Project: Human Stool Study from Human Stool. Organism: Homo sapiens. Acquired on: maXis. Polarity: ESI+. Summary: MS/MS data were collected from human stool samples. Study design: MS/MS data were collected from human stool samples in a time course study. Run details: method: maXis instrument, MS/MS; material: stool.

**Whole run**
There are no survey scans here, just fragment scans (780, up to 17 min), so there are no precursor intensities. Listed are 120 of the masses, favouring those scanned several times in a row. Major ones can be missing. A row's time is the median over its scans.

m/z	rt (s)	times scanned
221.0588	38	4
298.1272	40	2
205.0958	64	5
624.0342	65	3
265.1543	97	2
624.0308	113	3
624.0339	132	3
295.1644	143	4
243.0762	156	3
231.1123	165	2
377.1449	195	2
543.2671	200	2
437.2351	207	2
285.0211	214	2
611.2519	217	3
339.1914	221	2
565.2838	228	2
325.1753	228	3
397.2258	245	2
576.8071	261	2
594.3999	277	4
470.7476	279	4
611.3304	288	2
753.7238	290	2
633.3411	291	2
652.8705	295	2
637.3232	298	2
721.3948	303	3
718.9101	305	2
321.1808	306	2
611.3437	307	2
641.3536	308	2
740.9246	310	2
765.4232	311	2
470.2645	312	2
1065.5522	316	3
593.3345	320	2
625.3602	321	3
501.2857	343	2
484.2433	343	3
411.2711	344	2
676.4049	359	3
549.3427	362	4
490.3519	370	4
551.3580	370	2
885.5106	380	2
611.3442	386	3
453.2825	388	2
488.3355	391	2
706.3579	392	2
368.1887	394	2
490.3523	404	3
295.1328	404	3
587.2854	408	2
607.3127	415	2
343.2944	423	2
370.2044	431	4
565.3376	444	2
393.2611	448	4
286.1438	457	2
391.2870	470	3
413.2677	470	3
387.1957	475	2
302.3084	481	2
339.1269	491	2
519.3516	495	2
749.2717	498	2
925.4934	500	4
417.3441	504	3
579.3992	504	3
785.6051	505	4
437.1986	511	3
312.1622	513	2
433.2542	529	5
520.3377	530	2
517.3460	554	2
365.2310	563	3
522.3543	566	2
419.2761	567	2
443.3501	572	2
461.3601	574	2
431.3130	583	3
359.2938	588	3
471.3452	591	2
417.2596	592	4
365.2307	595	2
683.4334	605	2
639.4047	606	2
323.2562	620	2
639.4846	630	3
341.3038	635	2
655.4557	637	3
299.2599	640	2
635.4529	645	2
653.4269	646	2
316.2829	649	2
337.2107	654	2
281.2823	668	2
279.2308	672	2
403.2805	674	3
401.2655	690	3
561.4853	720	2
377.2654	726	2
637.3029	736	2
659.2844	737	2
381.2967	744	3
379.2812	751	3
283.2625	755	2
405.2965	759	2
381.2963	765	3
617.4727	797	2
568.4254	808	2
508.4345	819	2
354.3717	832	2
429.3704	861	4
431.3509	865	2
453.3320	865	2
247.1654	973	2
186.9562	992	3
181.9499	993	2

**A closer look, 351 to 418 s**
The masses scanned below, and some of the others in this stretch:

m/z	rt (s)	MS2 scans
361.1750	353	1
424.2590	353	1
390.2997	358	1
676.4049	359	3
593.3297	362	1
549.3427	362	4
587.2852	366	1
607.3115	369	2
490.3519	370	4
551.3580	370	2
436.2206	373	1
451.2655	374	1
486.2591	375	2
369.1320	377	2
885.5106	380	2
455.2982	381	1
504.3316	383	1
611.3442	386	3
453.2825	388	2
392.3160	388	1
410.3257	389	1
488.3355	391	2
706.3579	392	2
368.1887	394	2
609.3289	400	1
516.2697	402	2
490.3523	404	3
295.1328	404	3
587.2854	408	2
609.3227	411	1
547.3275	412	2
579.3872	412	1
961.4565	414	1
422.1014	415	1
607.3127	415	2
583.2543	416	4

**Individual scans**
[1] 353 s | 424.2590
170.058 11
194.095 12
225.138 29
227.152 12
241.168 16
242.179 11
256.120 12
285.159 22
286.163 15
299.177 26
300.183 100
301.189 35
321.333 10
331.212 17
Candidate ion formulas, none certain: C25H34N3O3+, score 0.33.

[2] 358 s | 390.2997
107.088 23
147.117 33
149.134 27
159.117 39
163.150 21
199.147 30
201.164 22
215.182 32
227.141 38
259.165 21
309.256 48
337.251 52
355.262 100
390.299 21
C24H40NO3+; most likely C24H39NO3 as [M+H]+. No structure assigned. Likely class: Steroids and steroid derivatives.
Peaks: 147.117: C11H15+; 149.134: C11H17+; 159.117: C12H15+; 163.150: C12H19+; 199.147: C15H19+; 201.164: C15H21+; 215.182: C16H23+; 309.256: C23H33+; 337.251: C24H33O+ (loss of 2 H2O + NH3); 355.262: C24H35O2+ (loss of H2O + NH3); 390.299: C24H40NO3+ (precursor)

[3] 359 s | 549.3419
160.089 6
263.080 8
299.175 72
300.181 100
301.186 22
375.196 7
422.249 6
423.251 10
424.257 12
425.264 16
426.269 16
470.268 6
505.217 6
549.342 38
C32H45N4O4+; most likely C32H44N4O4 as [M+H]+. No structure assigned. This scan alone may not settle the call.
Peaks: 375.196: C25H27O3+; 422.249: C30H32NO+; 423.251: C27H35O4+; 424.257: C25H34N3O3+; 425.264: C29H33N2O+; 470.268: C31H36NO3+; 549.342: C32H45N4O4+ (precursor)

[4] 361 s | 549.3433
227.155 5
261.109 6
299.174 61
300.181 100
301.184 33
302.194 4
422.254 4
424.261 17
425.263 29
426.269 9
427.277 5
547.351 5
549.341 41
C32H45N4O4+; most likely C32H44N4O4 as [M+H]+. No structure assigned. This scan alone may not settle the call.
Peaks: 227.155: C15H19N2+; 425.263: C29H33N2O+; 427.277: C29H35N2O+; 549.341: C32H45N4O4+ (precursor)

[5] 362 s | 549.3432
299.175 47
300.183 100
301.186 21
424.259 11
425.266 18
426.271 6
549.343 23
C32H45N4O4+; most likely C32H44N4O4 as [M+H]+. No structure assigned. Likely class: Tetrapyrroles and derivatives. This scan alone may not settle the call.
Peaks: 299.175: C18H23N2O2+; 425.266: C27H37O4+; 549.343: C32H45N4O4+ (precursor)

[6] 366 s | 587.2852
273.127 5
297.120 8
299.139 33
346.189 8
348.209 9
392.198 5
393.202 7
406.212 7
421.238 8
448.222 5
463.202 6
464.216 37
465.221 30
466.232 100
Best ion formula, uncertain: C33H39N4O6+. This scan alone may not settle the call.
Peaks: 273.127: C20H17O+; 297.120: C12H17N4O5+; 299.139: C17H19N2O3+; 406.212: C24H28N3O3+; 464.216: C26H30N3O5+; 465.221: C30H29N2O3+; 466.232: C26H32N3O5+
Possible structures for C33H38N4O6 [M+H]+ (probability): C=CC1=C(C)C(Cc2[nH]c(C=c3[nH]c(=CC4=NC(=O)C(C)C4=CC)c(C)c3CCC(=O)O)c(CCC(=O)O)c2C)NC1=O, p=0.25; Phycourobilin, C=CC1=C(C)C(CC2=NC(=Cc3[nH]c(CC4NC(=O)C(C)=C4C=C)c(C)c3CCC(=O)O)C(CCC(=O)O)=C2C)NC1=O, p=0.04; C=CC1=C(C)C(=O)NC1=Cc1[nH]c(Cc2[nH]c(CC3NC(=O)C(C=C)=C3C)c(C)c2CCC(=O)O)c(CCC(=O)O)c1C, p=0.03; C=CC1=C(C)C(=Cc2[nH]c(Cc3[nH]c(CC4NC(=O)C(C)=C4C=C)c(C)c3CCC(=O)O)c(CCC(=O)O)c2C)NC1=O, p=0.03; C=CC1=C(C)C(CC2=NC(=Cc3[nH]c(C=C4NC(=O)C(C)C4=CC)c(C)c3CCC(=O)O)C(CCC(=O)O)=C2C)NC1=O, p=0.03; other, p=0.62

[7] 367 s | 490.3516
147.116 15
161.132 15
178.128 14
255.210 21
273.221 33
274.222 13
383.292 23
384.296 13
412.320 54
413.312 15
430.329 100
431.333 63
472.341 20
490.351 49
C29H48NO5+; most likely C29H47NO5 as [M+H]+. No structure assigned.
Peaks: 147.116: C11H15+; 161.132: C12H17+; 255.210: C19H27+; 273.221: C19H29O+; 383.292: C26H39O2+; 412.320: C27H42NO2+ (loss of C2H6O3); 430.329: C27H44NO3+ (loss of C2H4O2); 472.341: C29H46NO4+ (loss of H2O); 490.351: C29H48NO5+ (precursor)
Possible structures for C29H47NO5 [M+H]+ (probability): CC(=O)OC1CC(CO)CNC12OC1CC3C4CCC5CC(O)CCC5(C)C4CCC3(C)C1C2C (in silico), p=0.15; CC(=O)OC1CCC2(C)C(CCC3C2CCC2(C)C3CC3OC4(NCC(CO)CC4O)C(C)C32)C1 (in silico), p=0.03; other, p=0.82

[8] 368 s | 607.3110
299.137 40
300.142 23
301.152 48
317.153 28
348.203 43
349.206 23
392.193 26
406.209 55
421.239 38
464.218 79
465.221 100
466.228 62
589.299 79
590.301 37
C33H43N4O7+; most likely C33H42N4O7 as [M+H]+. No structure assigned. Likely class: Tetrapyrroles and derivatives. This scan alone may not settle the call.
Peaks: 465.221: C30H29N2O3+; 466.228: C26H32N3O5+; 589.299: C33H41N4O6+ (loss of H2O)

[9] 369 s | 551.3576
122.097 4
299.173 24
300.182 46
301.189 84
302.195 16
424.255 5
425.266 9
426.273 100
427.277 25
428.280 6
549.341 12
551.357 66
Best ion formula, uncertain: C32H47N4O4+.
Peaks: 122.097: C8H12N+; 424.255: C25H34N3O3+; 425.266: C27H37O4+; 426.273: C25H36N3O3+; 551.357: C32H47N4O4+ (precursor)

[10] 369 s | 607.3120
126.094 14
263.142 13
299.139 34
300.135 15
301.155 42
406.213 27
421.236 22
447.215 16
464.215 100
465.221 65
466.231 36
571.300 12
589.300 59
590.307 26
C33H43N4O7+; most likely C33H42N4O7 as [M+H]+. No structure assigned. Likely class: Tetrapyrroles and derivatives. This scan alone may not settle the call.
Peaks: 299.139: C17H19N2O3+; 301.155: C17H21N2O3+; 406.213: C24H28N3O3+; 464.215: C26H30N3O5+; 465.221: C30H29N2O3+; 466.231: C26H32N3O5+; 589.300: C33H41N4O6+ (loss of H2O)

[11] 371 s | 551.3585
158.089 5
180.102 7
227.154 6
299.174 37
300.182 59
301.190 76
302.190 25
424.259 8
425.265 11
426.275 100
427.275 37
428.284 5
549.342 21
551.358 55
Best ion formula, uncertain: C32H47N4O4+.
Peaks: 180.102: C10H14NO2+; 227.154: C15H19N2+; 302.190: C22H24N+; 425.265: C27H37O4+; 551.358: C32H47N4O4+ (precursor)

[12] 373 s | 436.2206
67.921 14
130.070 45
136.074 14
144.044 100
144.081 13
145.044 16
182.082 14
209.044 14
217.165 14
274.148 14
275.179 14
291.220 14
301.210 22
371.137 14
C25H30N3O4+; most likely C25H29N3O4 as [M+H]+. No structure assigned. This scan alone may not settle the call.
Peaks: 144.044: C9H6NO+; 144.081: C10H10N+; 182.082: C9H12NO3+

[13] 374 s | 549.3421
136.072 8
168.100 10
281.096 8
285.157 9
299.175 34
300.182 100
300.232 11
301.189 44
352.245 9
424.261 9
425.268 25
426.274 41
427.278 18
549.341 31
C32H45N4O4+; most likely C32H44N4O4 as [M+H]+. No structure assigned. Likely class: Tetrapyrroles and derivatives. This scan alone may not settle the call.
Peaks: 136.072: C3H10N3O3+; 168.100: C4H14N3O4+; 281.096: C21H13O+; 300.232: C20H30NO+; 352.245: C20H34NO4+; 425.268: C27H37O4+; 426.274: C25H36N3O3+; 549.341: C32H45N4O4+ (precursor)

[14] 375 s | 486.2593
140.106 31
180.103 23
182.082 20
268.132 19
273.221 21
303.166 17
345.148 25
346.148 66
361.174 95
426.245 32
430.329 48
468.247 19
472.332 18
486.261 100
C26H36N3O6+; most likely C26H35N3O6 as [M+H]+. No structure assigned. This scan alone may not settle the call.
Peaks: 140.106: C8H14NO+; 180.103: C10H14NO2+; 182.082: C9H12NO3+; 361.174: C19H25N2O5+; 468.247: C26H34N3O5+ (loss of H2O); 486.261: C26H36N3O6+ (precursor)

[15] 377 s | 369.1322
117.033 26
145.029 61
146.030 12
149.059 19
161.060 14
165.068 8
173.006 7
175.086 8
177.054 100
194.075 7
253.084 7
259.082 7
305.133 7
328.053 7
Tentatively curcumin, COc1cc(C=CC(=O)CC(=O)C=Cc2ccc(O)c(OC)c2)ccc1O or a related isomer (C21H20O6, [M+H]+).
Peaks: 117.033: C8H5O+; 145.029: C9H5O2+; 149.059: C9H9O2+; 161.060: C10H9O2+; 173.006: C6H5O6+; 177.054: C10H9O3+; 253.084: C16H13O3+

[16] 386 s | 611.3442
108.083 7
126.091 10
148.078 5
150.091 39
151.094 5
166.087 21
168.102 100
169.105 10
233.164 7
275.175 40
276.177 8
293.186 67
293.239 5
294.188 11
C33H47N4O7+; most likely C33H46N4O7 as [M+H]+. No structure assigned. Likely class: Tetrapyrroles and derivatives.
Peaks: 126.091: C7H12NO+; 150.091: C9H12NO+; 166.087: C9H12NO2+; 168.102: C9H14NO2+; 233.164: C14H21N2O+; 275.175: C16H23N2O2+; 293.186: C16H25N2O3+

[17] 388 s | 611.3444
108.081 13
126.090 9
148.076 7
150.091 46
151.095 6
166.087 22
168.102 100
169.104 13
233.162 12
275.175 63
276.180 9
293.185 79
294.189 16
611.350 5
Best ion formula, uncertain: C33H47N4O7+.
Peaks: 108.081: C7H10N+; 126.090: C7H12NO+; 148.076: C9H10NO+; 150.091: C9H12NO+; 166.087: C9H12NO2+; 168.102: C9H14NO2+; 233.162: C9H21N4O3+; 611.350: C33H47N4O7+ (precursor)

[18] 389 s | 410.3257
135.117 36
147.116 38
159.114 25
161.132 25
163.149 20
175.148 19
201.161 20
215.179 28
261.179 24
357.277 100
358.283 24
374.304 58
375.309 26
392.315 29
Composition C24H44NO4+; not identified further.
Peaks: 135.117: C10H15+; 147.116: C11H15+; 161.132: C12H17+; 163.149: C12H19+; 175.148: C13H19+; 215.179: C16H23+; 357.277: C24H37O2+ (loss of 2 H2O + NH3); 374.304: C24H40NO2+ (loss of 2 H2O); 392.315: C24H42NO3+ (loss of H2O)

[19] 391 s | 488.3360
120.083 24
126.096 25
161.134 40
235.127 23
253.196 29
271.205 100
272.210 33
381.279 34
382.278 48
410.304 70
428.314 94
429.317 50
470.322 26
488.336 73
Best ion formula, uncertain: C29H46NO5+.
Peaks: 161.134: C12H17+; 253.196: C19H25+; 271.205: C19H27O+; 381.279: C26H37O2+; 382.278: C25H36NO2+; 410.304: C27H40NO2+ (loss of C2H6O3); 428.314: C27H42NO3+ (loss of C2H4O2); 470.322: C29H44NO4+ (loss of H2O); 488.336: C29H46NO5+ (precursor)

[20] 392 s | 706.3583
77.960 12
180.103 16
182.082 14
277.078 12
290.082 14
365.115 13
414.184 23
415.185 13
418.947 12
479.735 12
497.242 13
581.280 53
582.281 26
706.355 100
Candidate ion formulas, none certain: C40H52NO10+, score 0.10.

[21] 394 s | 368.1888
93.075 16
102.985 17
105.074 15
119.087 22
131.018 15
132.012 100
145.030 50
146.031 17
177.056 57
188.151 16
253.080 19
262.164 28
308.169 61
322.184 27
Best ion formula, uncertain: C22H26NO4+. This scan alone may not settle the call. Much of the strong signal is not assigned to this ion.

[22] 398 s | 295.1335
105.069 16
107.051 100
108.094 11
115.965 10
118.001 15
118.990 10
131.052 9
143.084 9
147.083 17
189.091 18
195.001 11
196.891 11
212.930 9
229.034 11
Best ion formula, uncertain: C19H19O3+. This scan alone may not settle the call.
Peaks: 105.069: C8H9+; 107.051: C7H7O+; 143.084: C11H11+; 189.091: C12H13O2+
Possible structures for C19H18O3 [M+H]+ (probability): 1,7-bis(4-hydroxyphenyl)hepta-4E-6E-dien-3-one, O=C(C=CC=Cc1ccc(O)cc1)CCc1ccc(O)cc1, p=0.16; other, p=0.84

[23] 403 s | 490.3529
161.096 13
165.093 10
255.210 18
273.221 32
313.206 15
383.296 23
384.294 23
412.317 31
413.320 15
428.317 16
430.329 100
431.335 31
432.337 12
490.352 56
C29H48NO5+; most likely C29H47NO5 as [M+H]+. No structure assigned.
Peaks: 161.096: C11H13O+; 165.093: C10H13O2+; 255.210: C19H27+; 273.221: C19H29O+; 383.296: C26H39O2+; 384.294: C25H38NO2+; 428.317: C27H42NO3+ (loss of C2H6O2); 430.329: C27H44NO3+ (loss of C2H4O2); 490.352: C29H48NO5+ (precursor)
Possible structures for C29H47NO5 [M+H]+ (probability): CC(=O)OC1CC(CO)CNC12OC1CC3C4CCC5CC(O)CCC5(C)C4CCC3(C)C1C2C (in silico), p=0.15; CC(=O)OC1CCC2(C)C(CCC3C2CCC2(C)C3CC3OC4(NCC(CO)CC4O)C(C)C32)C1 (in silico), p=0.03; other, p=0.82

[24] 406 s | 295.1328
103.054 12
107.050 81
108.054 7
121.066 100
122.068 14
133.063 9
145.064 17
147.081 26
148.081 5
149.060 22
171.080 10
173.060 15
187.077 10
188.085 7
C19H19O3+; most likely C19H18O3 as [M+H]+. No structure assigned.
Peaks: 103.054: C8H7+; 107.050: C7H7O+; 121.066: C8H9O+; 145.064: C10H9O+; 147.081: C10H11O+; 149.060: C9H9O2+; 171.080: C12H11O+; 173.060: C11H9O2+; 187.077: C12H11O2+

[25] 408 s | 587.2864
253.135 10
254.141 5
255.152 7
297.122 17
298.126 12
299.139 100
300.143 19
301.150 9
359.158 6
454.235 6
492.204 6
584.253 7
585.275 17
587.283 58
Best ion formula, uncertain: C33H39N4O6+. This scan alone may not settle the call.
Peaks: 253.135: C16H17N2O+; 255.152: C16H19N2O+; 299.139: C17H19N2O3+; 301.150: C12H21N4O5+; 359.158: C19H23N2O5+; 587.283: C33H39N4O6+ (precursor)
Possible structures for C33H38N4O6 [M+H]+ (probability): CC=C1C(=Cc2[nH]c(C=c3[nH]c(=CC4=NC(=O)C(CC)=C4C)c(C)c3CCC(=O)O)c(CCC(=O)O)c2C)N=C(O)C1C, p=0.10; CCC1=C(C)C(C=c2[nH]c(=Cc3[nH]c(C=C4NC(=O)C(C)=C4CC)c(C)c3CCC(=O)O)c(CCC(=O)O)c2C)=NC1=O, p=0.08; other, p=0.82

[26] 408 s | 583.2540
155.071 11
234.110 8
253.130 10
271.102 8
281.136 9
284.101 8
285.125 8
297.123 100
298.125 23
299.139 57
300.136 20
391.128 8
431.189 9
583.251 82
Best ion formula, uncertain: C33H35N4O6+.
Peaks: 155.071: C8H11O3+; 253.130: C11H17N4O3+; 271.102: C10H15N4O5+; 281.136: C15H21O5+; 297.123: C17H17N2O3+; 583.251: C33H35N4O6+ (precursor)

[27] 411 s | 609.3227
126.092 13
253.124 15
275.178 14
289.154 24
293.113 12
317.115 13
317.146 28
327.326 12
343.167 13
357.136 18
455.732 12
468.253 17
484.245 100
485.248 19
Best ion formula, uncertain: C33H45N4O7+. This scan alone may not settle the call.
Peaks: 126.092: C7H12NO+; 253.124: C17H17O2+; 289.154: C16H21N2O3+; 317.146: C12H21N4O6+

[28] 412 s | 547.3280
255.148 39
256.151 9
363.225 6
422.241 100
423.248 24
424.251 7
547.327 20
C32H43N4O4+; most likely C32H42N4O4 as [M+H]+. No structure assigned.
Peaks: 255.148: C16H19N2O+; 363.225: C20H31N2O4+; 422.241: C25H32N3O3+; 423.248: C29H31N2O+; 547.327: C32H43N4O4+ (precursor)

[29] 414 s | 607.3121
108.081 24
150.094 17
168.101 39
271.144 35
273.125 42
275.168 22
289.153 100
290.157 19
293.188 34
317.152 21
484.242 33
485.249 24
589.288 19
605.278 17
No confident match or formula.

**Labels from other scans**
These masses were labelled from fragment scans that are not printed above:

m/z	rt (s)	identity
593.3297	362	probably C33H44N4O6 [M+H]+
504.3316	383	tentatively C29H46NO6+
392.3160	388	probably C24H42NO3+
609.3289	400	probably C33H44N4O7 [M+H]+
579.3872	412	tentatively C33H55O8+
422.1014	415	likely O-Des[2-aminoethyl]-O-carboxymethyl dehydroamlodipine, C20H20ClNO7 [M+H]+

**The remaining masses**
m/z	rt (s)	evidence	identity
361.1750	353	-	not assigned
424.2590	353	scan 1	not assigned
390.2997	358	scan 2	probably C24H39NO3 [M+H]+
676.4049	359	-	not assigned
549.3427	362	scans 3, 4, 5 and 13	probably C32H44N4O4 [M+H]+
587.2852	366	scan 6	tentatively C33H39N4O6+
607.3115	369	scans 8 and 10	probably C33H42N4O7 [M+H]+
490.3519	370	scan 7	probably C29H47NO5 [M+H]+
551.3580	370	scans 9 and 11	tentatively C32H47N4O4+
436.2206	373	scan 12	probably C25H29N3O4 [M+H]+
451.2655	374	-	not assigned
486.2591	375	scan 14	probably C26H35N3O6 [M+H]+
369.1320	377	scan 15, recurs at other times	tentatively curcumin or an isomer, C21H20O6 [M+H]+ (perhaps background, or a peak's tail)
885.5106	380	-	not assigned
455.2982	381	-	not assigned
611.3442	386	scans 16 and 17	probably C33H46N4O7 [M+H]+
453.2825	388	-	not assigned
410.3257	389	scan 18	C24H44NO4+
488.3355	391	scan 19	tentatively C29H46NO5+
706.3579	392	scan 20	not assigned
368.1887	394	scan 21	tentatively C22H26NO4+ (the spectrum may be mixed)
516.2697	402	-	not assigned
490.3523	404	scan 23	probably C29H47NO5 [M+H]+
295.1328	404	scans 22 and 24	probably C19H18O3 [M+H]+
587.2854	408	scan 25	tentatively C33H39N4O6+
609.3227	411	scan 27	tentatively C33H45N4O7+
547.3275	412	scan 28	probably C32H42N4O4 [M+H]+
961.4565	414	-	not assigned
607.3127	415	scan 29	not assigned
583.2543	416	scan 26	tentatively C33H35N4O6+